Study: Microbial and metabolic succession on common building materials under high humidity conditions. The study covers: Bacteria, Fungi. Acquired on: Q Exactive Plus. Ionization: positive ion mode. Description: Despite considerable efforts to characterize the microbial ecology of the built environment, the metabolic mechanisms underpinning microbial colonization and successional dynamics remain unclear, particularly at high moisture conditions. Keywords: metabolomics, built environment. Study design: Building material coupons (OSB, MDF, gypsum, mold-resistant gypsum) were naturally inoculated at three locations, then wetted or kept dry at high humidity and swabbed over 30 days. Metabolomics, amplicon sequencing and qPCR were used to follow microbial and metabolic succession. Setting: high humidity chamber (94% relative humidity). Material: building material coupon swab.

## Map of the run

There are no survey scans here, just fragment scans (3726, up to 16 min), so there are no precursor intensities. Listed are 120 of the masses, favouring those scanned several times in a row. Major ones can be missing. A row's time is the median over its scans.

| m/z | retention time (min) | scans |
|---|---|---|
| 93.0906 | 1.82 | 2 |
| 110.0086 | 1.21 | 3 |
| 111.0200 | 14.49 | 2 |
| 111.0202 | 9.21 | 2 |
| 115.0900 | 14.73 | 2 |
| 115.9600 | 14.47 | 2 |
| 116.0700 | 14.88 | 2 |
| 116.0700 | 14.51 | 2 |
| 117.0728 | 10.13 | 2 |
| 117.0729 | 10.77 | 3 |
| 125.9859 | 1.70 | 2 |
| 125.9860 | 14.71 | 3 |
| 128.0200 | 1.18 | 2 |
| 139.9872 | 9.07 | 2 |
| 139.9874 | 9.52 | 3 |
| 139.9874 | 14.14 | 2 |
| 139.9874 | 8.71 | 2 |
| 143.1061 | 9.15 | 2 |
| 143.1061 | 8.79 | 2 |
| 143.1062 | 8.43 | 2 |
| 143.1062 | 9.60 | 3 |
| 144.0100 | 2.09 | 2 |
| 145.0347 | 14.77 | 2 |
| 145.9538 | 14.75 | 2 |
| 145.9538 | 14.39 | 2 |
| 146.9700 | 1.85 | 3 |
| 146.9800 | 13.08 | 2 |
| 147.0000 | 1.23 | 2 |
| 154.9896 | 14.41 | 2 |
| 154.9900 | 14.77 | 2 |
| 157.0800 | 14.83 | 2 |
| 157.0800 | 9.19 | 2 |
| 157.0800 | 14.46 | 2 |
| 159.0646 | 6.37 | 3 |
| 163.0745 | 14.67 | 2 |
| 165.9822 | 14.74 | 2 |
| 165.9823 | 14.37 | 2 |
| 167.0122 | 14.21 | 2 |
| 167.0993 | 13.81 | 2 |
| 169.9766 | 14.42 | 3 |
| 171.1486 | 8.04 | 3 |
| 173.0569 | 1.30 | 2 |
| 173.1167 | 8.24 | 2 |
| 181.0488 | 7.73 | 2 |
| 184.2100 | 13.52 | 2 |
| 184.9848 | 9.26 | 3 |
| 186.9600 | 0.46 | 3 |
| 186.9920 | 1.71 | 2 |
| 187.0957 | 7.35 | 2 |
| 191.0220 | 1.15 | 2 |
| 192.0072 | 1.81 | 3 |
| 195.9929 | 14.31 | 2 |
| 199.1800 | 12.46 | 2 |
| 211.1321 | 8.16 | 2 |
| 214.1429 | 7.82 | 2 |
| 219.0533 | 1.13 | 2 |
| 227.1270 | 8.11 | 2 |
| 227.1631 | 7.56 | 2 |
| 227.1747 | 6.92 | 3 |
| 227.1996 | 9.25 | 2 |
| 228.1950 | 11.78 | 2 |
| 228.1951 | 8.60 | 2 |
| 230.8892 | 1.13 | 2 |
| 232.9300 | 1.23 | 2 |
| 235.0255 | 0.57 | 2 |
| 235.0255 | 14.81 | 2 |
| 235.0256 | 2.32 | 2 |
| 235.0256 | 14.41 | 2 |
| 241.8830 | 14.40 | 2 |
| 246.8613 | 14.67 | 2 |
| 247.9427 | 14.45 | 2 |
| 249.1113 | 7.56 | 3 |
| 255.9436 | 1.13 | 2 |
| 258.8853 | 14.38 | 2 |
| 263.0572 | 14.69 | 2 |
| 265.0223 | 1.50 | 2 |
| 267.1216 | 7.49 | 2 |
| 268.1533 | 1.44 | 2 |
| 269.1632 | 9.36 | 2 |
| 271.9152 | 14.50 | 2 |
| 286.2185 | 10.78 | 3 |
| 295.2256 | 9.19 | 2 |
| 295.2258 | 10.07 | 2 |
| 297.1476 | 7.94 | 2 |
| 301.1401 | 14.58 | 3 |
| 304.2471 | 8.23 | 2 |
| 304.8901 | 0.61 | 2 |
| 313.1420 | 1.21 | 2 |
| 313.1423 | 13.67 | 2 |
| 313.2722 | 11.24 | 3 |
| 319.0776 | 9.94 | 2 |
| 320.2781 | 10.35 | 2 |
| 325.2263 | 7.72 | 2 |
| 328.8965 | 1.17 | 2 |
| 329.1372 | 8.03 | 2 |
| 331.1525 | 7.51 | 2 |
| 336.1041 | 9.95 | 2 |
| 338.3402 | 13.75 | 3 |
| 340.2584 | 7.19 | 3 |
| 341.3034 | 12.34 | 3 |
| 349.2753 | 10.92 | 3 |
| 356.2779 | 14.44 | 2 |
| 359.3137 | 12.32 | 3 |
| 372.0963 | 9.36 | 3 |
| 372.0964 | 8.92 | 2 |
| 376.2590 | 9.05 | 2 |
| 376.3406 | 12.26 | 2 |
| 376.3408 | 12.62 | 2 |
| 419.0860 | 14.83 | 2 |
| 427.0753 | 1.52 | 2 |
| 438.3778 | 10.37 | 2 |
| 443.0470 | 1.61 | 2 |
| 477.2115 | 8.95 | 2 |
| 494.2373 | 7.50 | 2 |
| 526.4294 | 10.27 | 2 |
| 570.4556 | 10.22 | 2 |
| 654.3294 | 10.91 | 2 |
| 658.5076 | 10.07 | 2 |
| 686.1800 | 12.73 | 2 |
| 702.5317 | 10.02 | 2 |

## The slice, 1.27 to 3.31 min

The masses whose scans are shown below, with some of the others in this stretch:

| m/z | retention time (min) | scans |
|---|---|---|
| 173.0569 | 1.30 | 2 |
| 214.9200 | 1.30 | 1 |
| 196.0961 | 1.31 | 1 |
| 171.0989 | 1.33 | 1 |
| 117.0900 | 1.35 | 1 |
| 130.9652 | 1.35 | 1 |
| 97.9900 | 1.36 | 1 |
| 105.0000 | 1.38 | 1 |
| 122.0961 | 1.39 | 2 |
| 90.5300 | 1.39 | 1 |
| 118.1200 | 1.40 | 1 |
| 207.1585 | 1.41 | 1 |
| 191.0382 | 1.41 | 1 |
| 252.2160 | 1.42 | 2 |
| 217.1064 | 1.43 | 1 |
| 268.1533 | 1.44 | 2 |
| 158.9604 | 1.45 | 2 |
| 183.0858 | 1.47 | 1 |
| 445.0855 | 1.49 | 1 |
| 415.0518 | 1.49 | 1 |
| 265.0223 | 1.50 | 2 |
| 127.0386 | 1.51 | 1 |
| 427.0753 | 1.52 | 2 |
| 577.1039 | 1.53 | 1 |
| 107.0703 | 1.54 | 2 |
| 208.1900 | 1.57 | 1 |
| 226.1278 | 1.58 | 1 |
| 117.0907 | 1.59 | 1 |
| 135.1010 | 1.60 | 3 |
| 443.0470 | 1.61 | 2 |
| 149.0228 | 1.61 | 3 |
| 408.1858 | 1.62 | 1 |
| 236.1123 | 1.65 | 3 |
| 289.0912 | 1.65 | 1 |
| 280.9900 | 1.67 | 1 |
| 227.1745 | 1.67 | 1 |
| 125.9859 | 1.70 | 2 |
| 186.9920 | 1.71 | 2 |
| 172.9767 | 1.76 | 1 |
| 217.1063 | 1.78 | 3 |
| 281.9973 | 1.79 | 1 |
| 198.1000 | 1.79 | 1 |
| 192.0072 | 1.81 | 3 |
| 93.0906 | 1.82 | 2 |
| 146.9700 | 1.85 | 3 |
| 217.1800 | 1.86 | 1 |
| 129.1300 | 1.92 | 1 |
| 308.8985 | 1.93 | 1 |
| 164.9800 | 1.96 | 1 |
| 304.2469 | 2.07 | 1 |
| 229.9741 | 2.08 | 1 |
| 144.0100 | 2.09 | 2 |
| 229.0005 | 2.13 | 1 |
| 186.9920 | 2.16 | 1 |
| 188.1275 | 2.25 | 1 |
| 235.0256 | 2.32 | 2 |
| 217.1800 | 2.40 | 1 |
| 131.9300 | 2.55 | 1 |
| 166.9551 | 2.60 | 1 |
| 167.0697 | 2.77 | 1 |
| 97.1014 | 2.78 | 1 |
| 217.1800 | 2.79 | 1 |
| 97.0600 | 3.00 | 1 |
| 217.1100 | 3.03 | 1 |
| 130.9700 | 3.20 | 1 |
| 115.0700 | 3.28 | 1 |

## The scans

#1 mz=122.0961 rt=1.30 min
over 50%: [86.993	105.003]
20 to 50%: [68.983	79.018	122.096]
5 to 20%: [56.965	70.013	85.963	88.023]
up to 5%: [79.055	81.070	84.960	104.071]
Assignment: Ion formula probably C8H12N+. The call may need more than this one scan. Much of the strong signal is not assigned to this ion.

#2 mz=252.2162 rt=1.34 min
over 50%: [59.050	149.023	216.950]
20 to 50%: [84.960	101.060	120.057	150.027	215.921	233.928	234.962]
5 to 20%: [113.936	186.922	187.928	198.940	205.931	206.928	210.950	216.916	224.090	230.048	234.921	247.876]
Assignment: Ion formula probably C12H30NO4+. The call may need more than this one scan. Much of the strong signal is not assigned to this ion.

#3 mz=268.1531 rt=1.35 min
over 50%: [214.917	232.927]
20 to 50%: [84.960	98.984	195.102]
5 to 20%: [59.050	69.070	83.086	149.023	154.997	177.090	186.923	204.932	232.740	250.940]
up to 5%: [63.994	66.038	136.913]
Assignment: Precursor loses C3H9NO2 to 177.090. Small ions: 83.086 C6H11+, 69.070 C5H9+, 59.050 C3H7O+. Formula: undetermined. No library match.

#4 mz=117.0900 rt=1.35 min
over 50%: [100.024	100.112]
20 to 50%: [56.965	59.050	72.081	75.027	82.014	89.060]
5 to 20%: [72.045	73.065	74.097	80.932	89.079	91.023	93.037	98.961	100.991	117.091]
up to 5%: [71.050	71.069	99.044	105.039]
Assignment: Ion formula probably C6H13O2+. Much of the strong signal is not assigned to this ion.

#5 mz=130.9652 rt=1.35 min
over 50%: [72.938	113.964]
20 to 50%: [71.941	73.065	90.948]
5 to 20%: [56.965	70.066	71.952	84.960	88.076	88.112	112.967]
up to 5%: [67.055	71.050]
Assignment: Likely iron adduct ion: FeC2H5NO2+. This scan alone may not settle the call.

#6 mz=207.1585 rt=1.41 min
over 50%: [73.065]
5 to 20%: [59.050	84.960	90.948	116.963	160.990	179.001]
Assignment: C10H23O4+; most likely C10H22O4 as [M+H]+. No structure assigned. Class: Organooxygen compounds. This scan alone may not settle the call.
Structure candidates for C10H22O4 [M+H]+, most likely first:
- COCC(C)OCC(C)OCC(C)O (0.31)
- 2-[2-(2-methoxypropoxy)propoxy]propan-1-ol, COC(C)COC(C)COC(C)CO (0.04)
- 1-[2-(2-methoxypropoxy)propoxy]propan-2-ol, COC(C)COC(C)COCC(C)O (0.03)
- other (0.62)
Annotated peaks:
- 59.050 C3H7O+
- 73.065 C4H9O+

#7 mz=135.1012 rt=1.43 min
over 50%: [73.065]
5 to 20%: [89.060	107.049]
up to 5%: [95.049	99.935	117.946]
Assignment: Likely 2-(2-Ethoxyethoxy)ethanol, CCOCCOCCO (C6H14O3, [M+H]+). Class: Organooxygen compounds.
Structure candidates for C6H14O3 [M+H]+, most likely first:
- 2-(2-Ethoxyethoxy)ethanol, CCOCCOCCO (0.79)
- other (0.21)
Annotated peaks:
- 73.065 C4H9O+ (loss of C2H6O2)
- 89.060 C4H9O2+ (loss of C2H6O)

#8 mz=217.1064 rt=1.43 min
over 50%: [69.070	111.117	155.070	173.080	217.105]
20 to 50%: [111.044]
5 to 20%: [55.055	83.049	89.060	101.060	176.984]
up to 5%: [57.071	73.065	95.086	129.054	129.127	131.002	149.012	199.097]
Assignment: Ranked ion formulas (unconfirmed): C10H17O5+ 0.83. Top candidate: [M+H]+ of C10H16O5. If C10H17O5+: peaks explained: 173.080 C8H13O4+, 155.070 C8H11O3+, 111.117 C8H15+, 111.044 C6H7O2+, 101.060 C5H9O2+, 89.060 C4H9O2+, 83.049 C5H7O+, 69.070 C5H9+, 55.055 C4H7+. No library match.

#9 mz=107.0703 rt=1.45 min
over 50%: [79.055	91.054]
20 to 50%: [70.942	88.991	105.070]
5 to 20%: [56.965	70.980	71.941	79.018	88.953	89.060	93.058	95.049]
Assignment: Ion formula C4H11O3+; adduct and structure open. This scan alone may not settle the call. Much of the strong signal is not assigned to this ion.

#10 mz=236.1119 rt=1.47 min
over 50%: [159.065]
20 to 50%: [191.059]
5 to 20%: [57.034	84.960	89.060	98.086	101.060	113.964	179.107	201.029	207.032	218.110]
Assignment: [M+NH4]+ of C9H14O6; best candidate, uncertain: triacetin, CC(=O)OCC(COC(C)=O)OC(C)=O.
Structure candidates for C9H14O6 [M+NH4]+, most likely first:
- triacetin, CC(=O)OCC(COC(C)=O)OC(C)=O (0.56)
- 1,1-diacetyloxypropan-2-yl acetate, CC(=O)OC(C)C(OC(C)=O)OC(C)=O (0.07)
- other (0.37)
Annotated peaks:
- 57.034 C3H5O+
- 89.060 C4H9O2+
- 101.060 C5H9O2+
- 159.065 C7H11O4+ (loss of C2H7NO2)

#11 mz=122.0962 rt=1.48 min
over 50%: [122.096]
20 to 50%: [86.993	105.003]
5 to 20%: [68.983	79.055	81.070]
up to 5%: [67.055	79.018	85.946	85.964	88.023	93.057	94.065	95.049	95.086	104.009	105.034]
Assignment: Ion formula C8H12N+; adduct and structure open. This scan alone may not settle the call.

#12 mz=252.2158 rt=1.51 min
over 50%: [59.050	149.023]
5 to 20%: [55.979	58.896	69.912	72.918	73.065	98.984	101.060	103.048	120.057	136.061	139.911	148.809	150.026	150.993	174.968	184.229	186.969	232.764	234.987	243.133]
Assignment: Ion formula probably C12H30NO4+. The call may need more than this one scan. Much of the strong signal is not assigned to this ion.

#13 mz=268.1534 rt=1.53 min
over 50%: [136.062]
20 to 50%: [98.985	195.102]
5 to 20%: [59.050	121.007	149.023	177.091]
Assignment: Precursor loses C3H9NO2 to 177.091. Small ions: 59.050 C3H7O+. Formula: undetermined. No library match.

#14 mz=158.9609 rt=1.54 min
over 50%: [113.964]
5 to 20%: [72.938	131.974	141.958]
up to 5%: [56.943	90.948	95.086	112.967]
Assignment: Likely inorganic or metal-containing ion.

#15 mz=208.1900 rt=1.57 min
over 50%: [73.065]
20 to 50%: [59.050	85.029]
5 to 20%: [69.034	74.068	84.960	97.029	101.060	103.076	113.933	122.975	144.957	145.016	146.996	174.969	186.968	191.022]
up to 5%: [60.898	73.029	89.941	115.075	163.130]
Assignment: C10H26NO3+; most likely C10H22O3 as [M+NH4]+. No structure assigned.
Annotated peaks:
- 59.050 C3H7O+
- 69.034 C4H5O+
- 73.029 C3H5O2+
- 73.065 C4H9O+
- 101.060 C5H9O2+
- 103.076 C5H11O2+

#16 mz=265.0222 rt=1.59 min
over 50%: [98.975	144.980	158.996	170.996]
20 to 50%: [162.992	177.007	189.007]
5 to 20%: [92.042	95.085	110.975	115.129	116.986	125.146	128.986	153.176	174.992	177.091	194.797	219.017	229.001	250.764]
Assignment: Likely calcium adduct ion: CaC7H13O8+.

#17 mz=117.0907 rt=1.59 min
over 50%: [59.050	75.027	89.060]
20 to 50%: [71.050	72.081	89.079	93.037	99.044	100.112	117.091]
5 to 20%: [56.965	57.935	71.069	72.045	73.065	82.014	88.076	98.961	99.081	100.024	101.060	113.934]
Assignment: Ion formula C6H13O2+; adduct and structure open. Much of the strong signal is not assigned to this ion.

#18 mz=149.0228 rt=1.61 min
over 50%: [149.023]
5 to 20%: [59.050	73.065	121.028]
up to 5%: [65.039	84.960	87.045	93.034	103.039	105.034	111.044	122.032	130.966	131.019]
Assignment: Ion formula C8H5O3+; adduct and structure open. Possibly formed in the source.

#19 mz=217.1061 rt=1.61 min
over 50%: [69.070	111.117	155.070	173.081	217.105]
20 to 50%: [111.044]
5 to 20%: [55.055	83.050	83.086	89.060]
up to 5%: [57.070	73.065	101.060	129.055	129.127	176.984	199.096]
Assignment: C10H17O5+; most likely C10H16O5 as [M+H]+. No structure assigned.
Annotated peaks:
- 55.055 C4H7+
- 69.070 C5H9+
- 73.065 C4H9O+
- 83.050 C5H7O+
- 83.086 C6H11+
- 89.060 C4H9O2+
- 111.044 C6H7O2+
- 111.117 C8H15+
- 155.070 C8H11O3+ (loss of C2H6O2)
- 173.081 C8H13O4+ (loss of C2H4O)
- 217.105 C10H17O5+ precursor

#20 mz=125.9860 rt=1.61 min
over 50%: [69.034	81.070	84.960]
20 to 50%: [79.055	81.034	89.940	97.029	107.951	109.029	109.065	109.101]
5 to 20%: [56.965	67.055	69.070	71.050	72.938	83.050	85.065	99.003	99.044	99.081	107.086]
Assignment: Formula: undetermined. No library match.

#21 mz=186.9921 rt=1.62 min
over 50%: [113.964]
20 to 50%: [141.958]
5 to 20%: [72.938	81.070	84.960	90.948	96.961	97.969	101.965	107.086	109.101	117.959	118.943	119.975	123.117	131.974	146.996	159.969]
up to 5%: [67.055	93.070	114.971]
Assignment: Likely inorganic or metal-containing ion.

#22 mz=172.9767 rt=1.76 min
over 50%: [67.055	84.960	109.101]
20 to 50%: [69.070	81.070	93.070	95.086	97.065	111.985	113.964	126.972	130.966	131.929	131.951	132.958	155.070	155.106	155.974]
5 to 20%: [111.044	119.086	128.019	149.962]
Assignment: Likely inorganic or metal-containing ion.

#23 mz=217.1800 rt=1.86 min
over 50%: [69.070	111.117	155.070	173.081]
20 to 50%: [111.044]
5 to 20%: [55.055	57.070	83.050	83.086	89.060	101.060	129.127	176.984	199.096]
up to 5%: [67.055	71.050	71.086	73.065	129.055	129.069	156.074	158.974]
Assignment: C12H25O3+; most likely C12H24O3 as [M+H]+. No structure assigned.
Structure candidates for C12H24O3 [M+H]+, most likely first:
- CC(C)C(=O)OCC(C)(C)C(O)C(C)C (0.27)
- (1-hydroxy-2,2,4-trimethylpentan-3-yl) 2-methylpropanoate, CC(C)C(=O)OC(C(C)C)C(C)(C)CO (0.05)
- 3-hydroxy-2,4,4-trimethylpentyl 2-methylpropanoate, CC(C)C(=O)OCC(C)C(O)C(C)(C)C (0.03)
- other (0.65)
Annotated peaks:
- 55.055 C4H7+
- 57.070 C4H9+
- 69.070 C5H9+
- 73.065 C4H9O+
- 83.050 C5H7O+
- 83.086 C6H11+
- 101.060 C5H9O2+
- 111.117 C8H15+
- 129.127 C8H17O+ (loss of C4H8O2)

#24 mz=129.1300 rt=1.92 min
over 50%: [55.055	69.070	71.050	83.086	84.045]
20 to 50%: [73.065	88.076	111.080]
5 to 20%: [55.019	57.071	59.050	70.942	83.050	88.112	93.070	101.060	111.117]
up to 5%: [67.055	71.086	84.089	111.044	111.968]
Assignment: Small ions: 59.050 C3H7O+, 57.071 C4H9+, 55.055 C4H7+. Formula: undetermined. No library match.

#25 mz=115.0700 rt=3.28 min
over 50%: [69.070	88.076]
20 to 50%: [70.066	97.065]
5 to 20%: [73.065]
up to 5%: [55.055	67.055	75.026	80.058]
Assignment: Formula: undetermined. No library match.

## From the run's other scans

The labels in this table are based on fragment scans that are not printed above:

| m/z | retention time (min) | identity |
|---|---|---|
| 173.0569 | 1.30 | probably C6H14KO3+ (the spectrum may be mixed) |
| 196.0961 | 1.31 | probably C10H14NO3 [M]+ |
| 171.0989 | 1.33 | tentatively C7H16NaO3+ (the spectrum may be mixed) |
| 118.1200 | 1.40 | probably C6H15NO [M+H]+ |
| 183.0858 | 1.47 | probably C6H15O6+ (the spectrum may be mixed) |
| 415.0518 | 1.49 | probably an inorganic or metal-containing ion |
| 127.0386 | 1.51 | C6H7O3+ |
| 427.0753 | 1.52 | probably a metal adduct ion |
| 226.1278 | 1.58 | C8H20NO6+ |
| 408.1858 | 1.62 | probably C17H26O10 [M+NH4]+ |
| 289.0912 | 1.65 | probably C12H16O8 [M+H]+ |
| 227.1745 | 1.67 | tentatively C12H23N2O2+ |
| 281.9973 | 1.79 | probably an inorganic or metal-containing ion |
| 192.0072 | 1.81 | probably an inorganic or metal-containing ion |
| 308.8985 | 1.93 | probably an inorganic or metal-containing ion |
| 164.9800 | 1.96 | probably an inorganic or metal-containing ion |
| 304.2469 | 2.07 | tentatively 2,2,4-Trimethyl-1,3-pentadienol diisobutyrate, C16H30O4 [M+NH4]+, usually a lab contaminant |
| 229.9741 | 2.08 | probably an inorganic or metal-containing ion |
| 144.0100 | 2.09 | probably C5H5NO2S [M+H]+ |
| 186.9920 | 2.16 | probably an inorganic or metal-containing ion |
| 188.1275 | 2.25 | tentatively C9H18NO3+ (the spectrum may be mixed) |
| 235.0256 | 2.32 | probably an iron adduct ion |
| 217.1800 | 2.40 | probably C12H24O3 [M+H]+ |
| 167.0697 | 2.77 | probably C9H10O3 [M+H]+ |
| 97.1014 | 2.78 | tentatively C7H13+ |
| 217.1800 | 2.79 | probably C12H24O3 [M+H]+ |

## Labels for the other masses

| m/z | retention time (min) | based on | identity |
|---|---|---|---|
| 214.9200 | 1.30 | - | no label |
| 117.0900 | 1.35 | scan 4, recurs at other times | tentatively C6H13O2+ (the spectrum may be mixed) (perhaps background, or a peak's tail) |
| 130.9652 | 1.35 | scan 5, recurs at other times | probably an iron adduct ion (perhaps background, or a peak's tail) |
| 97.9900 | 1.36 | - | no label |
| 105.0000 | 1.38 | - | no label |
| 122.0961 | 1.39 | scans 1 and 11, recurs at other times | tentatively C8H12N+ (the spectrum may be mixed) (perhaps background, or a peak's tail) |
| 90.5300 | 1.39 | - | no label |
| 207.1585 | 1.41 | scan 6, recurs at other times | probably C10H22O4 [M+H]+ (perhaps background, or a peak's tail) |
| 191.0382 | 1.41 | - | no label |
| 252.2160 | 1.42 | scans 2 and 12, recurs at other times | tentatively C12H30NO4+ (the spectrum may be mixed) (perhaps background, or a peak's tail) |
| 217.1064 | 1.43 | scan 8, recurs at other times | no label (perhaps background, or a peak's tail) |
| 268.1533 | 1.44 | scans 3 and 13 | no label |
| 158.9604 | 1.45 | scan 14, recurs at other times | probably an inorganic or metal-containing ion (perhaps background, or a peak's tail) |
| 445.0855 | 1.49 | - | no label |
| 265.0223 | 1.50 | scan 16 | probably a calcium adduct ion |
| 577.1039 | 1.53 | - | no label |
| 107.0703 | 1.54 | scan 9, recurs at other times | probably C4H11O3+ (the spectrum may be mixed) (perhaps background, or a peak's tail) |
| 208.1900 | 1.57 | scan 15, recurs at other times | probably C10H22O3 [M+NH4]+ (perhaps background, or a peak's tail) |
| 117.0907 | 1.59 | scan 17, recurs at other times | probably C6H13O2+ (the spectrum may be mixed) (perhaps background, or a peak's tail) |
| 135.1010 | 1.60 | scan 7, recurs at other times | likely 2-(2-Ethoxyethoxy)ethanol, C6H14O3 [M+H]+, usually a lab contaminant (perhaps background, or a peak's tail) |
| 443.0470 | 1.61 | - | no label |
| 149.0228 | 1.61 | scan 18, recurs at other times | probably C8H5O3+ (perhaps background, or a peak's tail) |
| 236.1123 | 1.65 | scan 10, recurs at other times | tentatively triacetin, C9H14O6 [M+NH4]+ (perhaps background, or a peak's tail) |
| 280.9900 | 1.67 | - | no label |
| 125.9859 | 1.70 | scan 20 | no label |
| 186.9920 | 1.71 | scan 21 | probably an inorganic or metal-containing ion |
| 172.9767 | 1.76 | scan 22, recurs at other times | probably an inorganic or metal-containing ion (perhaps background, or a peak's tail) |
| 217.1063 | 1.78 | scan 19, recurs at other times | probably C10H16O5 [M+H]+ (perhaps background, or a peak's tail) |
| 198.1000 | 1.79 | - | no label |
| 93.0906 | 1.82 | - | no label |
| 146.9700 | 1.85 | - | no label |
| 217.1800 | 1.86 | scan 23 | probably C12H24O3 [M+H]+ |
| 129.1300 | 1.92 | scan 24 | no label |
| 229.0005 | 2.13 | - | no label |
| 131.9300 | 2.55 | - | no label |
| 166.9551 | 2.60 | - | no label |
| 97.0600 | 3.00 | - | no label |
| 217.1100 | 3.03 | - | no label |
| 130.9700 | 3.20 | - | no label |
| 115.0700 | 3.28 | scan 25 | no label |